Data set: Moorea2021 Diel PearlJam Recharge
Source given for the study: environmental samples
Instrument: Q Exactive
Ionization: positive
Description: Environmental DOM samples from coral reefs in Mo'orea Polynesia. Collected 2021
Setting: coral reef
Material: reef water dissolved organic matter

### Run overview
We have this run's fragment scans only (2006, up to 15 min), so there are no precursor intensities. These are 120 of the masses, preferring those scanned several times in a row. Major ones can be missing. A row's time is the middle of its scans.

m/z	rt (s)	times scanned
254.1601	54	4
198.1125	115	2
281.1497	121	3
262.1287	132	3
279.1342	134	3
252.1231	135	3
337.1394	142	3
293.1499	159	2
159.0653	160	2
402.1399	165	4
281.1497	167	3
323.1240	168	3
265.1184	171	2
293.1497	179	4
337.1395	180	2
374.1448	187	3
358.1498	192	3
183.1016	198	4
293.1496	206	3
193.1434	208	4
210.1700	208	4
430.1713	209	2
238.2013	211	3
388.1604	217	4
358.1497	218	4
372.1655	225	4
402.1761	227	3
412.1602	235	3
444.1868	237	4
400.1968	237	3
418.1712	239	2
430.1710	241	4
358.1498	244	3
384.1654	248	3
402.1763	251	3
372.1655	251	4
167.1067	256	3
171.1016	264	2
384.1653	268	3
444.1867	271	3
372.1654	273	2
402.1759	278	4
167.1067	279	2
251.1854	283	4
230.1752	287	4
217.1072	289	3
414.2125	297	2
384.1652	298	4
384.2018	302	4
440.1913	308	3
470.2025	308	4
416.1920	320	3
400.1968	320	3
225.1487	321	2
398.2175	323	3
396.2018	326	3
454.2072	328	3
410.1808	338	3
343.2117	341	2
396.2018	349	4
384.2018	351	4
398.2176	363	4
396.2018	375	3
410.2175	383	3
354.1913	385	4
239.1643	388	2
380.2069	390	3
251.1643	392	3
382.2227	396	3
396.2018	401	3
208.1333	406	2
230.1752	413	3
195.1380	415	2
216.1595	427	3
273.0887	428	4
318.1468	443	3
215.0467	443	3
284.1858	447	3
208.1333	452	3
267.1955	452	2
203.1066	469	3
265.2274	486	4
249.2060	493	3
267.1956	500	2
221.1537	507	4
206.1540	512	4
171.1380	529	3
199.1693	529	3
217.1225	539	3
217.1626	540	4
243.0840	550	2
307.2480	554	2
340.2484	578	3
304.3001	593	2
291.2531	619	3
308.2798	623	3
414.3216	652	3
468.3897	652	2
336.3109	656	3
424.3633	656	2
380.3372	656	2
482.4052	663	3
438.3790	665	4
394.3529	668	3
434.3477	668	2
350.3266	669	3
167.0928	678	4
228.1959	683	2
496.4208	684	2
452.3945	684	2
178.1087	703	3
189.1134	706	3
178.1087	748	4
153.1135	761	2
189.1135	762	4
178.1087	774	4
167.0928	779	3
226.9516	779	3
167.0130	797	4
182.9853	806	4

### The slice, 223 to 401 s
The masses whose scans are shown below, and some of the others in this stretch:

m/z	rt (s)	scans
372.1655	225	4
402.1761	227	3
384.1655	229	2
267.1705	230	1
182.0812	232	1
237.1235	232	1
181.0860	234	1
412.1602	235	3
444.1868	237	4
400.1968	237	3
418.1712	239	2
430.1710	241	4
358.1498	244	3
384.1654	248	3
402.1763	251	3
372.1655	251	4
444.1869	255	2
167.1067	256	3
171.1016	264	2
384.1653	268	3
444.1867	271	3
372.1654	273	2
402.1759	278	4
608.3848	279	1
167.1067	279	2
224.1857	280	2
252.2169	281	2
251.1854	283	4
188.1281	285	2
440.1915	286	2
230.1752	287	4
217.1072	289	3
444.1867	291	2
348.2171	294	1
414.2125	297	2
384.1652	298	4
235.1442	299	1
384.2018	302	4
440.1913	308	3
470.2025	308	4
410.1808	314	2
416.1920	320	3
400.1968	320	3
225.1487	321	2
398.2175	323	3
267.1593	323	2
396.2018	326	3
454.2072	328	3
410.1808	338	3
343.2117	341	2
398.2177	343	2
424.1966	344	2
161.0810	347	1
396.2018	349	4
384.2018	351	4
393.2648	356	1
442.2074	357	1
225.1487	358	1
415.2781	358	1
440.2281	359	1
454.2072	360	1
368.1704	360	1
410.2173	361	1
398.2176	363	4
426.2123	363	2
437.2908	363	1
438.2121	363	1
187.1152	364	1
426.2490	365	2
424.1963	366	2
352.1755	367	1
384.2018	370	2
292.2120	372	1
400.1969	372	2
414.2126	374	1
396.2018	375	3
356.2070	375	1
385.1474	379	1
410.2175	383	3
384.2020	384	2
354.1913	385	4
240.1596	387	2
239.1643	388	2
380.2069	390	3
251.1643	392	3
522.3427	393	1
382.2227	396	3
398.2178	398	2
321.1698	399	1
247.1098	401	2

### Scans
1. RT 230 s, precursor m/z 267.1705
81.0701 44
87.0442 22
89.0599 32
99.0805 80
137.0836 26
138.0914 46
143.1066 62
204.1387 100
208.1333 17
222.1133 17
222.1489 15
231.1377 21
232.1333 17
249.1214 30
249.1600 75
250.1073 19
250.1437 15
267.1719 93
The ion is C14H23N2O3+. Estimated probability 0.98.
Annotated peaks: 267.1719: C14H23N2O3+ precursor; 250.1437: C14H20NO3+ (loss of NH3); 249.1600: C14H21N2O2+ (loss of H2O); 232.1333: C14H18NO2+ (loss of H2O + NH3); 222.1489: C13H20NO2+ (loss of CH3NO); 222.1133: C12H16NO3+ (loss of C2H7N); 208.1333: C12H18NO2+ (loss of C2H5NO); 204.1387: C13H18NO+ (loss of CH5NO2); 143.1066: C8H15O2+; 138.0914: C8H12NO+; 137.0836: C8H11NO+•; 99.0805: C6H11O+; 87.0442: C4H7O2+; 81.0701: C6H9+

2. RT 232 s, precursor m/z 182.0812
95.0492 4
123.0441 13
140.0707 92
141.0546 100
The ion is C9H12NO3+. Estimated probability 1.00.
Annotated peaks: 141.0546: C7H9O3+ (loss of C2H3N); 140.0707: C7H10NO2+ (loss of C2H2O); 123.0441: C7H7O2+ (loss of C2H5NO); 95.0492: C6H7O+ (loss of C3H5NO2)

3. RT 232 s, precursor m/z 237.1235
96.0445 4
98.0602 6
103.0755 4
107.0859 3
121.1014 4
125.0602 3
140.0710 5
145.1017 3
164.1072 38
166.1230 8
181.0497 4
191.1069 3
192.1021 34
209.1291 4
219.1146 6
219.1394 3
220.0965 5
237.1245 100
The ion is C12H17N2O3+. Estimated probability 1.00.
Annotated peaks: 237.1245: C12H17N2O3+ precursor; 220.0965: C12H14NO3+ (loss of NH3); 209.1291: C11H17N2O2+ (loss of CO); 192.1021: C11H14NO2+ (loss of CH3NO); 166.1230: C10H16NO+ (loss of C2HNO2); 164.1072: C10H14NO+ (loss of C2H3NO2); 145.1017: C11H13+ (loss of CH4N2O3); 140.0710: C7H10NO2+ (loss of C5H7NO); 125.0602: C7H9O2+; 121.1014: C9H13+; 107.0859: C8H11+; 103.0755: C5H11O2+; 98.0602: C5H8NO+; 96.0445: C5H6NO+

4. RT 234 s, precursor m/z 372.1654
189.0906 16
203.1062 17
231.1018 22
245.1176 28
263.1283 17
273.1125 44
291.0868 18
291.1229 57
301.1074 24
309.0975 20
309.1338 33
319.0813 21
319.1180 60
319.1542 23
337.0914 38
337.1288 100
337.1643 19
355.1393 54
The ion is C17H26NO8+. Estimated probability 1.00.
Annotated peaks: 355.1393: C17H23O8+ (loss of NH3); 337.1288: C17H21O7+ (loss of H2O + NH3); 319.1180: C17H19O6+ (loss of 2 H2O + NH3); 309.1338: C16H21O6+ (loss of CH5NO2); 309.0975: C15H17O7+; 301.1074: C17H17O5+; 291.1229: C16H19O5+; 291.0868: C15H15O6+; 273.1125: C16H17O4+; 263.1283: C15H19O4+; 245.1176: C15H17O3+; 231.1018: C14H15O3+; 203.1062: C13H15O2+; 189.0906: C12H13O2+

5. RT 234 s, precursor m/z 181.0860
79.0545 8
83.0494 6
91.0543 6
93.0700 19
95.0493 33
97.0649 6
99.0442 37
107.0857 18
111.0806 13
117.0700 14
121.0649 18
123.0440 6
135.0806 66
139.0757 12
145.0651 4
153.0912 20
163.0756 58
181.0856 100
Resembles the [M+H-H2O]+ spectrum of 3,4-dihydroxyphenylglycol (OCC(O)c1ccc(O)c(O)c1, m/z 153.0546); the precursor differs by +C2H4. 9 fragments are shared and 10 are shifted. That gives C10H13O3+. The link is tentative.
Annotated peaks: 181.0856: C10H13O3+ precursor; 163.0756: C10H11O2+ (loss of H2O); 153.0912: C9H13O2+ (loss of CO); 139.0757: C8H11O2+ (loss of C2H2O); 135.0806: C9H11O+ (loss of CH2O2); 123.0440: C7H7O2+ (loss of C3H6O); 121.0649: C8H9O+ (loss of C2H4O2); 111.0806: C7H11O+ (loss of C3H2O2); 107.0857: C8H11+ (loss of C2H2O3); 97.0649: C6H9O+ (loss of C4H4O2); 95.0493: C6H7O+ (loss of C4H6O2); 93.0700: C7H9+ (loss of C3H4O3); 83.0494: C5H7O+ (loss of C5H6O2); 79.0545: C6H7+

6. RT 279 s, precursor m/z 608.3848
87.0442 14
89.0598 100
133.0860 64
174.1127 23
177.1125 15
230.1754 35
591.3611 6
The ion is C26H58NO14+. Estimated probability 0.99.
Annotated peaks: 230.1754: C12H24NO3+; 177.1125: C8H17O4+; 174.1127: C8H16NO3+; 133.0860: C6H13O3+; 89.0598: C4H9O2+; 87.0442: C4H7O2+

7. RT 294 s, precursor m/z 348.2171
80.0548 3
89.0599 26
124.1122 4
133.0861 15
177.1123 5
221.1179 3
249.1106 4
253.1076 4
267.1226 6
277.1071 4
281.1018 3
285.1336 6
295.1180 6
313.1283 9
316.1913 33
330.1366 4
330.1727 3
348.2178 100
The ion is C20H30NO4+. Estimated probability 0.99.
Annotated peaks: 348.2178: C20H30NO4+ precursor; 316.1913: C19H26NO3+ (loss of CH4O); 221.1179: C13H17O3+; 124.1122: C8H14N+

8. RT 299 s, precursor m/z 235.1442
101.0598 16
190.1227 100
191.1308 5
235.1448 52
C13H19N2O2+; most likely C13H18N2O2 as [M+H]+. No structure assigned. Estimated probability 0.86.
Annotated peaks: 235.1448: C13H19N2O2+ precursor; 190.1227: C12H16NO+ (loss of CH3NO); 101.0598: C5H9O2+

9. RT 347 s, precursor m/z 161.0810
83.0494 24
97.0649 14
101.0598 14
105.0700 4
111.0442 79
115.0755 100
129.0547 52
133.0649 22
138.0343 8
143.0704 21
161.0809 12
[M+H]+ of C7H12O4; best candidate, uncertain: Methyl hexanedioate, COC(=O)CCCCC(=O)O. Estimated probability 0.55.
Annotated peaks: 161.0809: C7H13O4+ precursor; 143.0704: C7H11O3+ (loss of H2O); 129.0547: C6H9O3+ (loss of CH4O); 115.0755: C6H11O2+ (loss of CH2O2); 111.0442: C6H7O2+; 101.0598: C5H9O2+ (loss of C2H4O2); 97.0649: C6H9O+ (loss of CH2O2 + H2O); 83.0494: C5H7O+ (loss of C2H6O3)
Structure candidates for C7H12O4 [M+H]+, most likely first: Methyl hexanedioate, COC(=O)CCCCC(=O)O (55%); pimelic acid, O=C(O)CCCCCC(=O)O (7%); something else (38%)

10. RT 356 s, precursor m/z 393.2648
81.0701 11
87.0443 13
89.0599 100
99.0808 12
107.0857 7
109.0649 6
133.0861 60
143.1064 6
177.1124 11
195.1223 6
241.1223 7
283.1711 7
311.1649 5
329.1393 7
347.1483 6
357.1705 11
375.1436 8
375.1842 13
Best ion formula, uncertain: C23H37O5+. Estimated probability 0.70.
Annotated peaks: 195.1223: C8H19O5+; 143.1064: C8H15O2+; 109.0649: C7H9O+; 107.0857: C8H11+; 99.0808: C6H11O+; 87.0443: C4H7O2+; 81.0701: C6H9+

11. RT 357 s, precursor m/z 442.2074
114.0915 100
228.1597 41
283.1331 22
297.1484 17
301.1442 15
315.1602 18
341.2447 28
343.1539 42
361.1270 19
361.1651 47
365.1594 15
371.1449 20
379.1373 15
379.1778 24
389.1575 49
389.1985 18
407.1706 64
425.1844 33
The ion is C21H32NO9+. This scan alone may not settle the call. Estimated probability 0.97.
Annotated peaks: 407.1706: C21H27O8+ (loss of H2O + NH3); 365.1594: C19H25O7+ (loss of C2H7NO2); 361.1651: C20H25O6+; 343.1539: C20H23O5+; 315.1602: C19H23O4+; 301.1442: C18H21O4+; 297.1484: C19H21O3+; 283.1331: C18H19O3+; 228.1597: C12H22NO3+

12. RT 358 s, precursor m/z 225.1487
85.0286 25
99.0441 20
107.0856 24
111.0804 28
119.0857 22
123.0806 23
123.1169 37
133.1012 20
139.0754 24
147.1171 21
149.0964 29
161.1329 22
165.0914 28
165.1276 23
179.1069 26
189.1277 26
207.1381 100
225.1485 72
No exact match. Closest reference: Walleminone, C=C1CC(O)C(O)C(C)C(=O)CC2C1CC2(C)C ([M+H]+ 253.1798), shifted by -28.0313 (-C2H4). 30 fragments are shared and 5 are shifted. So [M+H]+ of C13H20O3. The scaffold is a hypothesis.
Annotated peaks: 225.1485: C13H21O3+ precursor; 207.1381: C13H19O2+ (loss of H2O); 189.1277: C13H17O+ (loss of 2 H2O); 179.1069: C11H15O2+ (loss of C2H6O); 165.0914: C10H13O2+ (loss of C3H8O); 161.1329: C12H17+ (loss of CH2O2 + H2O); 149.0964: C10H13O+ (loss of C3H8O2); 147.1171: C11H15+ (loss of C2H6O3); 139.0754: C8H11O2+ (loss of C5H10O); 133.1012: C10H13+ (loss of C3H8O3); 123.1169: C9H15+; 123.0806: C8H11O+; 119.0857: C9H11+; 111.0804: C7H11O+; 107.0856: C8H11+; 99.0441: C5H7O2+; 85.0286: C4H5O2+

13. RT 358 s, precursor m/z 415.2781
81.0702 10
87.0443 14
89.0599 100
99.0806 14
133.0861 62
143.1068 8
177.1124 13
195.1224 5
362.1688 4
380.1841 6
Small ions: 143.1068 C8H15O2+, 133.0861 C6H13O3+, 99.0806 C6H11O+, 89.0599 C4H9O2+, 87.0443 C4H7O2+, 81.0702 C6H9+. Possible markers: 133.0861 (polyethylene glycol unit), 89.0599 (polyethylene glycol unit). Formula: undetermined. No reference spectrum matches.

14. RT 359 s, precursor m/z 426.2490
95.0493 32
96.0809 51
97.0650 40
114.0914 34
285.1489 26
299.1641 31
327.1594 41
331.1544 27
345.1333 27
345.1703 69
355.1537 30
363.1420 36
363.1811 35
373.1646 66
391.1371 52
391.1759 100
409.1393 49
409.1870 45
Best ion formula, uncertain: C22H36NO7+. Estimated probability 0.67.
Annotated peaks: 363.1811: C20H27O6+; 345.1703: C20H25O5+; 331.1544: C19H23O5+; 327.1594: C20H23O4+; 299.1641: C19H23O3+; 97.0650: C6H9O+; 95.0493: C6H7O+

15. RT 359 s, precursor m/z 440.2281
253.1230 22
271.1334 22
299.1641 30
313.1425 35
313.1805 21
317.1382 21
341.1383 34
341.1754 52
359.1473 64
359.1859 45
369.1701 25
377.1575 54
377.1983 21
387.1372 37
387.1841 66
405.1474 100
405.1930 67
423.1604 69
Best ion formula, uncertain: C22H34NO8+. This spectrum alone may not be enough to confirm it.

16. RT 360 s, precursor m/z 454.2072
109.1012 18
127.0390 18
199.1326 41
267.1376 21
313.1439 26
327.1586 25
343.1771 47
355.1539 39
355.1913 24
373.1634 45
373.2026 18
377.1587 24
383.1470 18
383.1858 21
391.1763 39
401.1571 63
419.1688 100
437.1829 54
The ion is C22H32NO9+. Estimated probability 1.00.
Annotated peaks: 391.1763: C21H27O7+ (loss of CH5NO2); 377.1587: C20H25O7+ (loss of C2H7NO2); 355.1539: C21H23O5+; 343.1771: C20H25NO4+•; 327.1586: C20H23O4+; 313.1439: C19H21O4+; 199.1326: C11H19O3+; 127.0390: C6H7O3+; 109.1012: C8H13+

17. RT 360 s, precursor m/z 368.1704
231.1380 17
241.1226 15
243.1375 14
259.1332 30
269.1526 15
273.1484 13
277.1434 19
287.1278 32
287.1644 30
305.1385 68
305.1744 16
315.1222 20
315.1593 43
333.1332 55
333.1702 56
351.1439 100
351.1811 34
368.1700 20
C18H26NO7+; most likely C18H22O7 as [M+NH4]+. No structure assigned. Estimated probability 0.95.
Annotated peaks: 368.1700: C18H26NO7+ precursor; 351.1439: C18H23O7+ (loss of NH3); 333.1332: C18H21O6+ (loss of H2O + NH3); 315.1222: C18H19O5+ (loss of 2 H2O + NH3); 305.1385: C17H21O5+ (loss of CH5NO2); 287.1278: C17H19O4+; 277.1434: C16H21O4+ (loss of C2H5NO3); 273.1484: C17H21O3+ (loss of CH5NO4); 259.1332: C16H19O3+; 243.1375: C16H19O2+; 241.1226: C16H17O2+; 231.1380: C15H19O2+

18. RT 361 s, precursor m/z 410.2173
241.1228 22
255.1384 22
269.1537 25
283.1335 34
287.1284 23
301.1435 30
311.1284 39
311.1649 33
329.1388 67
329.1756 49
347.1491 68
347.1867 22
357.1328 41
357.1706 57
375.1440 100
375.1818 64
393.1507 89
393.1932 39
Formula: undetermined. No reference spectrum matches.

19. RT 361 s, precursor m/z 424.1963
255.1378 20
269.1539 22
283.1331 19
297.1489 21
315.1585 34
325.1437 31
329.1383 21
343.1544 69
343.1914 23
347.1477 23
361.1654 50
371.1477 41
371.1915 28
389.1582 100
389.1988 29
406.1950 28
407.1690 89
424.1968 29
C21H30NO8+; most likely C21H26O8 as [M+NH4]+. No structure assigned. Estimated probability 0.92.
Annotated peaks: 424.1968: C21H30NO8+ precursor; 361.1654: C20H25O6+ (loss of CH5NO2); 343.1544: C20H23O5+; 329.1383: C19H21O5+; 325.1437: C20H21O4+; 315.1585: C19H23O4+; 297.1489: C19H21O3+; 283.1331: C18H19O3+; 269.1539: C18H21O2+; 255.1378: C17H19O2+

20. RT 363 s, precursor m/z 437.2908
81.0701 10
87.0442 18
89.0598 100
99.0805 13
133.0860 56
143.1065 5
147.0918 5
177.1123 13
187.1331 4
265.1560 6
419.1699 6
Small ions: 133.0860 C6H13O3+, 99.0805 C6H11O+, 89.0598 C4H9O2+, 87.0442 C4H7O2+, 81.0701 C6H9+. Possible markers: 133.0860 (polyethylene glycol unit), 89.0598 (polyethylene glycol unit). Ranked ion formulas (unconfirmed): C25H41O6+, score 0.14. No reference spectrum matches.

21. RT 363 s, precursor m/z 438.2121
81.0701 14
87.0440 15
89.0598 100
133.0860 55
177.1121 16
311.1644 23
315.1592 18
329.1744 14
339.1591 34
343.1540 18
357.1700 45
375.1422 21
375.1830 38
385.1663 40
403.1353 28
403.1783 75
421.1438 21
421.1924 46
C22H32NO8+; most likely C22H28O8 as [M+NH4]+. No structure assigned. Estimated probability 0.76.
Annotated peaks: 357.1700: C21H25O5+; 343.1540: C20H23O5+; 339.1591: C21H23O4+; 329.1744: C20H25O4+; 315.1592: C19H23O4+; 311.1644: C20H23O3+; 177.1121: C8H17O4+; 133.0860: C6H13O3+; 89.0598: C4H9O2+; 87.0440: C4H7O2+; 81.0701: C6H9+
Structure candidates for C22H28O8 [M+NH4]+, most likely first: CC1CC12C(=O)C1=C(C(=O)C2O)C2(C)CCCC(C)(CC(=O)O)C2C(O)C1OC=O (36%); CCCCCC1CC2=C(C(=O)OC2=O)C(O)C(O)C(CCCC)C2=C1C(=O)OC2=O (4%); something else (60%)

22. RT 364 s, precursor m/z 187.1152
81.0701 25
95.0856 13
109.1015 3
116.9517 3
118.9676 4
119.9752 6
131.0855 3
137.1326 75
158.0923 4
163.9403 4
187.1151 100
C10H19OS+; most likely C10H18OS as [M+H]+. No structure assigned. Estimated probability 0.88.
Annotated peaks: 187.1151: C10H19OS+ precursor; 137.1326: C10H17+ (loss of H2OS); 109.1015: C8H13+ (loss of C2H6OS); 95.0856: C7H11+ (loss of C3H8OS); 81.0701: C6H9+
Structure candidates for C10H18OS [M+H]+, most likely first: 1,7,7-trimethyl-2-sulfanyloxybicyclo[2.2.1]heptane, CC1(C)C2CCC1(C)C(OS)C2 (10%); 2-hydroxysulfanyl-1,7,7-trimethylbicyclo[2.2.1]heptane, CC1(C)C2CCC1(C)C(SO)C2 (9%); something else (81%)

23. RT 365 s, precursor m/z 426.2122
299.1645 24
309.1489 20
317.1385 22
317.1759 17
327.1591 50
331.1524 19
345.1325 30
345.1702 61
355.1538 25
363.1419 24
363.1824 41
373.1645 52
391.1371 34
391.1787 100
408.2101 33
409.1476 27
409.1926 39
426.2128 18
C21H32NO8+; most likely C21H28O8 as [M+NH4]+. No structure assigned. Estimated probability 0.95.
Annotated peaks: 426.2128: C21H32NO8+ precursor; 373.1645: C21H25O6+ (loss of 2 H2O + NH3); 355.1538: C21H23O5+; 345.1702: C20H25O5+; 345.1325: C19H21O6+; 327.1591: C20H23O4+; 317.1759: C19H25O4+; 317.1385: C18H21O5+; 309.1489: C20H21O3+; 299.1645: C19H23O3+

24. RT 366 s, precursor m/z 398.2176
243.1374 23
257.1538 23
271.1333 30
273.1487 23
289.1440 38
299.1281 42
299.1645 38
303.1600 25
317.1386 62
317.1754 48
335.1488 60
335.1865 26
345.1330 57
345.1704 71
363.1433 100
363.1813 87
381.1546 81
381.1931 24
C20H32NO7+; most likely C20H28O7 as [M+NH4]+. No structure assigned. Estimated probability 0.97.
Annotated peaks: 363.1813: C20H27O6+ (loss of H2O + NH3); 345.1704: C20H25O5+ (loss of 2 H2O + NH3); 335.1865: C19H27O5+ (loss of CH5NO2); 335.1488: C18H23O6+; 317.1754: C19H25O4+; 317.1386: C18H21O5+; 303.1600: C18H23O4+; 299.1645: C19H23O3+; 299.1281: C18H19O4+; 289.1440: C17H21O4+; 273.1487: C17H21O3+; 271.1333: C17H19O3+; 257.1538: C17H21O2+

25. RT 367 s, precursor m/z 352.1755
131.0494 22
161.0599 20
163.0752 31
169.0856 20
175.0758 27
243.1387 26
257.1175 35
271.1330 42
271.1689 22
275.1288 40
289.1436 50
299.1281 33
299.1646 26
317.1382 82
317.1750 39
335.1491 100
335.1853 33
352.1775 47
The ion is C18H26NO6+. Estimated probability 1.00.
Annotated peaks: 352.1775: C18H26NO6+ precursor; 335.1491: C18H23O6+ (loss of NH3); 317.1382: C18H21O5+ (loss of H2O + NH3); 299.1281: C18H19O4+ (loss of 2 H2O + NH3); 289.1436: C17H21O4+ (loss of CH5NO2); 275.1288: C16H19O4+ (loss of C2H7NO2); 271.1330: C17H19O3+; 257.1175: C16H17O3+; 243.1387: C16H19O2+; 175.0758: C11H11O2+; 169.0856: C9H13O3+; 163.0752: C10H11O2+; 161.0599: C10H9O2+; 131.0494: C9H7O+

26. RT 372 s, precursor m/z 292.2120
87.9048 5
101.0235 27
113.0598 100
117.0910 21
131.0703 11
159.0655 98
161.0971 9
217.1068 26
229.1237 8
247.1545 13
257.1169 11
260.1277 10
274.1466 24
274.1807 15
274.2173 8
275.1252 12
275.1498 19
C14H30NO5+; most likely C14H26O5 as [M+NH4]+. No structure assigned. Estimated probability 0.77.
Annotated peaks: 247.1545: C12H23O5+ (loss of C2H7N); 161.0971: C11H13O+; 159.0655: C7H11O4+; 131.0703: C6H11O3+; 117.0910: C6H13O2+; 113.0598: C6H9O2+; 101.0235: C4H5O3+

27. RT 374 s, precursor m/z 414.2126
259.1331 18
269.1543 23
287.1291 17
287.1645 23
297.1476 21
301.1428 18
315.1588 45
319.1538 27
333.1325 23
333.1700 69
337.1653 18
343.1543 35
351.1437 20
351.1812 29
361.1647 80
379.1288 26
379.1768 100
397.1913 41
C20H32NO8+; most likely C20H28O8 as [M+NH4]+. No structure assigned. Estimated probability 0.94.
Annotated peaks: 361.1647: C20H25O6+ (loss of 2 H2O + NH3); 351.1812: C19H27O6+ (loss of CH5NO2); 351.1437: C18H23O7+; 343.1543: C20H23O5+; 337.1653: C18H25O6+ (loss of C2H7NO2); 333.1700: C19H25O5+; 319.1538: C18H23O5+; 315.1588: C19H23O4+; 301.1428: C18H21O4+; 287.1645: C18H23O3+; 269.1543: C18H21O2+

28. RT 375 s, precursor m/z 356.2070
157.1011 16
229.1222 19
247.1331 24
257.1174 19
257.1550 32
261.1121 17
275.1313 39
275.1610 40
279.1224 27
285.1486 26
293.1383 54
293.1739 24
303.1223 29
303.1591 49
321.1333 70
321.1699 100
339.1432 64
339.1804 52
C18H30NO6+; most likely C18H26O6 as [M+NH4]+. No structure assigned. Estimated probability 0.93.
Annotated peaks: 339.1804: C18H27O6+ (loss of NH3); 321.1699: C18H25O5+ (loss of H2O + NH3); 303.1591: C18H23O4+ (loss of 2 H2O + NH3); 293.1383: C16H21O5+; 285.1486: C18H21O3+; 279.1224: C15H19O5+; 261.1121: C15H17O4+; 257.1174: C16H17O3+; 247.1331: C15H19O3+; 229.1222: C15H17O2+; 157.1011: C12H13+

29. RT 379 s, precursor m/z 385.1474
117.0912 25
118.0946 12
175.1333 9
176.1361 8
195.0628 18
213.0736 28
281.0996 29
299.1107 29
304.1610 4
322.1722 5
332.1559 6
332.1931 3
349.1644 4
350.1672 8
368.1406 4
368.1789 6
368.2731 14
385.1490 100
C16H26NaO9+; most likely C16H26O9 as [M+Na]+. No structure assigned. Estimated probability 0.95.
Annotated peaks: 385.1490: C16H26NaO9+ precursor; 299.1107: C12H20NaO7+ (loss of C4H6O2); 281.0996: C12H18NaO6+; 213.0736: C8H14NaO5+; 195.0628: C8H12NaO4+; 175.1333: C9H19O3+; 117.0912: C6H13O2+
Structure candidates for C16H26O9 [M+Na]+, most likely first: CC(O)CC(=O)OC(C)CC(=O)OC(C)CC(=O)OC(C)CC(=O)O (46%); CCC(O)C(=O)OC(CC)C(=O)OC(CC)C(=O)OC(CC)C(=O)O (4%); something else (50%)

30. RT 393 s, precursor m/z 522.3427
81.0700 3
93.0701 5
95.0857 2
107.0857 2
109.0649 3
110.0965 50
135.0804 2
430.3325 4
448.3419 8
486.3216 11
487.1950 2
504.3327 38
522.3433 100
The ion is C29H48NO7+. Estimated probability 1.00.
Annotated peaks: 522.3433: C29H48NO7+ precursor; 504.3327: C29H46NO6+ (loss of H2O); 486.3216: C29H44NO5+ (loss of 2 H2O); 448.3419: C27H46NO4+ (loss of C2H2O3); 430.3325: C27H44NO3+ (loss of C2H4O4); 135.0804: C9H11O+; 110.0965: C7H12N+; 109.0649: C7H9O+; 107.0857: C8H11+; 95.0857: C7H11+; 93.0701: C7H9+; 81.0700: C6H9+

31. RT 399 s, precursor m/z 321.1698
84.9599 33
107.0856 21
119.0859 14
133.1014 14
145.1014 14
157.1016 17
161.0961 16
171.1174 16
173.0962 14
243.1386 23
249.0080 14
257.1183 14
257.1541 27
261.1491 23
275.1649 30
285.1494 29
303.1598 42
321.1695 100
The ion is C18H25O5+. Estimated probability 0.99.
Annotated peaks: 321.1695: C18H25O5+ precursor; 303.1598: C18H23O4+ (loss of H2O); 285.1494: C18H21O3+ (loss of 2 H2O); 275.1649: C17H23O3+ (loss of CH2O2); 261.1491: C16H21O3+ (loss of C2H4O2); 257.1541: C17H21O2+ (loss of CH2O2 + H2O); 257.1183: C16H17O3+; 243.1386: C16H19O2+ (loss of C2H6O3); 173.0962: C12H13O+; 171.1174: C13H15+; 161.0961: C11H13O+; 157.1016: C12H13+; 145.1014: C11H13+; 133.1014: C10H13+; 119.0859: C9H11+; 107.0856: C8H11+

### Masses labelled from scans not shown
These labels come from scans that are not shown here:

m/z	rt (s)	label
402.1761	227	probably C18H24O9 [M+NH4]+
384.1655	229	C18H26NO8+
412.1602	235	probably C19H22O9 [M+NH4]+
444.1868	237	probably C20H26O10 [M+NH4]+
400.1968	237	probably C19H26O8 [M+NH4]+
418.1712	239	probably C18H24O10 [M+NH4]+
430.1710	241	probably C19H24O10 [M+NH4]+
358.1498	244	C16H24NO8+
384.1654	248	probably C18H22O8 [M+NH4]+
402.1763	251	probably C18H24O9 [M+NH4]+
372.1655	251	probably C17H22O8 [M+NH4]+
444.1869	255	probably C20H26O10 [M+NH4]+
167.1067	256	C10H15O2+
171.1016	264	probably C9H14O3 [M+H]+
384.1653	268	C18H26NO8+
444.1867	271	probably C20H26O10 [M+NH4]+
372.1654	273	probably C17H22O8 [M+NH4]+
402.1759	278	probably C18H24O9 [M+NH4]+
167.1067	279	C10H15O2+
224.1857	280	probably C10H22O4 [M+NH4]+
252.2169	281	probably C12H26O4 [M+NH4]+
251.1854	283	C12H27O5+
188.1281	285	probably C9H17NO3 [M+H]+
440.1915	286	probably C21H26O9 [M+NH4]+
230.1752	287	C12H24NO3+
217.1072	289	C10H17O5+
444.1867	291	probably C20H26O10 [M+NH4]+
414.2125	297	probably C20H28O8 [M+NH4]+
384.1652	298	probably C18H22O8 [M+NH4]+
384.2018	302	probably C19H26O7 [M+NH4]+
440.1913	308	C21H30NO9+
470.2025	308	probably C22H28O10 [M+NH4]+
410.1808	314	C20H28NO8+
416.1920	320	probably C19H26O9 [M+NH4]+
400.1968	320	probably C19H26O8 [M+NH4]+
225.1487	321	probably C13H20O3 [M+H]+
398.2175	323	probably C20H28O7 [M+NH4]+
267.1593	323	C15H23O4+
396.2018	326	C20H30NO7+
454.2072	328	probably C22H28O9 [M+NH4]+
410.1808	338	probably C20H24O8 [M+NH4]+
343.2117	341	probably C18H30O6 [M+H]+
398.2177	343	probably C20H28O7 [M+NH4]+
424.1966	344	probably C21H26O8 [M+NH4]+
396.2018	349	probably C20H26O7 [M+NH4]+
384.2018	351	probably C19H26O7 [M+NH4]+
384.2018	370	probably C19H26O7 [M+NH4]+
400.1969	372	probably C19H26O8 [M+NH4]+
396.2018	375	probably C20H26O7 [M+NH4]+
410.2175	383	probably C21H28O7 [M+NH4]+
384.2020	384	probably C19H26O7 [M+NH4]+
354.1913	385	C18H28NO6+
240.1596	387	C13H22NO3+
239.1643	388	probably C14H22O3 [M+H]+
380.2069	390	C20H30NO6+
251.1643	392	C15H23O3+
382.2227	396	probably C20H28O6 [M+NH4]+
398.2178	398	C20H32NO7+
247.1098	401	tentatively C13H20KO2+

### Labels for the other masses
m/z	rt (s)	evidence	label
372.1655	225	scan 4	C17H26NO8+
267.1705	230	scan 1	C14H23N2O3+
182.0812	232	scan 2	C9H12NO3+
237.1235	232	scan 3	C12H17N2O3+
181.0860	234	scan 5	C10H13O3+
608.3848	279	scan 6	C26H58NO14+
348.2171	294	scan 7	C20H30NO4+
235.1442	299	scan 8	probably C13H18N2O2 [M+H]+
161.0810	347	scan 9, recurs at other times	tentatively Methyl hexanedioate, C7H12O4 [M+H]+ (perhaps background, or a peak's tail)
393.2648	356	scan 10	tentatively C23H37O5+
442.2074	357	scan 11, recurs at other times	probably C21H32NO9+ (perhaps background, or a peak's tail)
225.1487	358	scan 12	probably C13H20O3 [M+H]+
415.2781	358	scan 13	unknown
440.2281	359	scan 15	tentatively C22H34NO8+
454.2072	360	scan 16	C22H32NO9+
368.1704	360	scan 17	probably C18H22O7 [M+NH4]+
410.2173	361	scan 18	unknown
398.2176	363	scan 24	probably C20H28O7 [M+NH4]+
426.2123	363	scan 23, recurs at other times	probably C21H28O8 [M+NH4]+ (perhaps background, or a peak's tail)
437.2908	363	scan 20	unknown
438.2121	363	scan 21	probably C22H28O8 [M+NH4]+
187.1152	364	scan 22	probably C10H18OS [M+H]+
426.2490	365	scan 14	tentatively C22H36NO7+
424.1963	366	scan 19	probably C21H26O8 [M+NH4]+
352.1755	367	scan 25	C18H26NO6+
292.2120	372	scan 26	probably C14H26O5 [M+NH4]+
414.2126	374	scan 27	probably C20H28O8 [M+NH4]+
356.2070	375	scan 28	probably C18H26O6 [M+NH4]+
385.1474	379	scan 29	probably C16H26O9 [M+Na]+
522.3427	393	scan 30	C29H48NO7+
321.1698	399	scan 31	C18H25O5+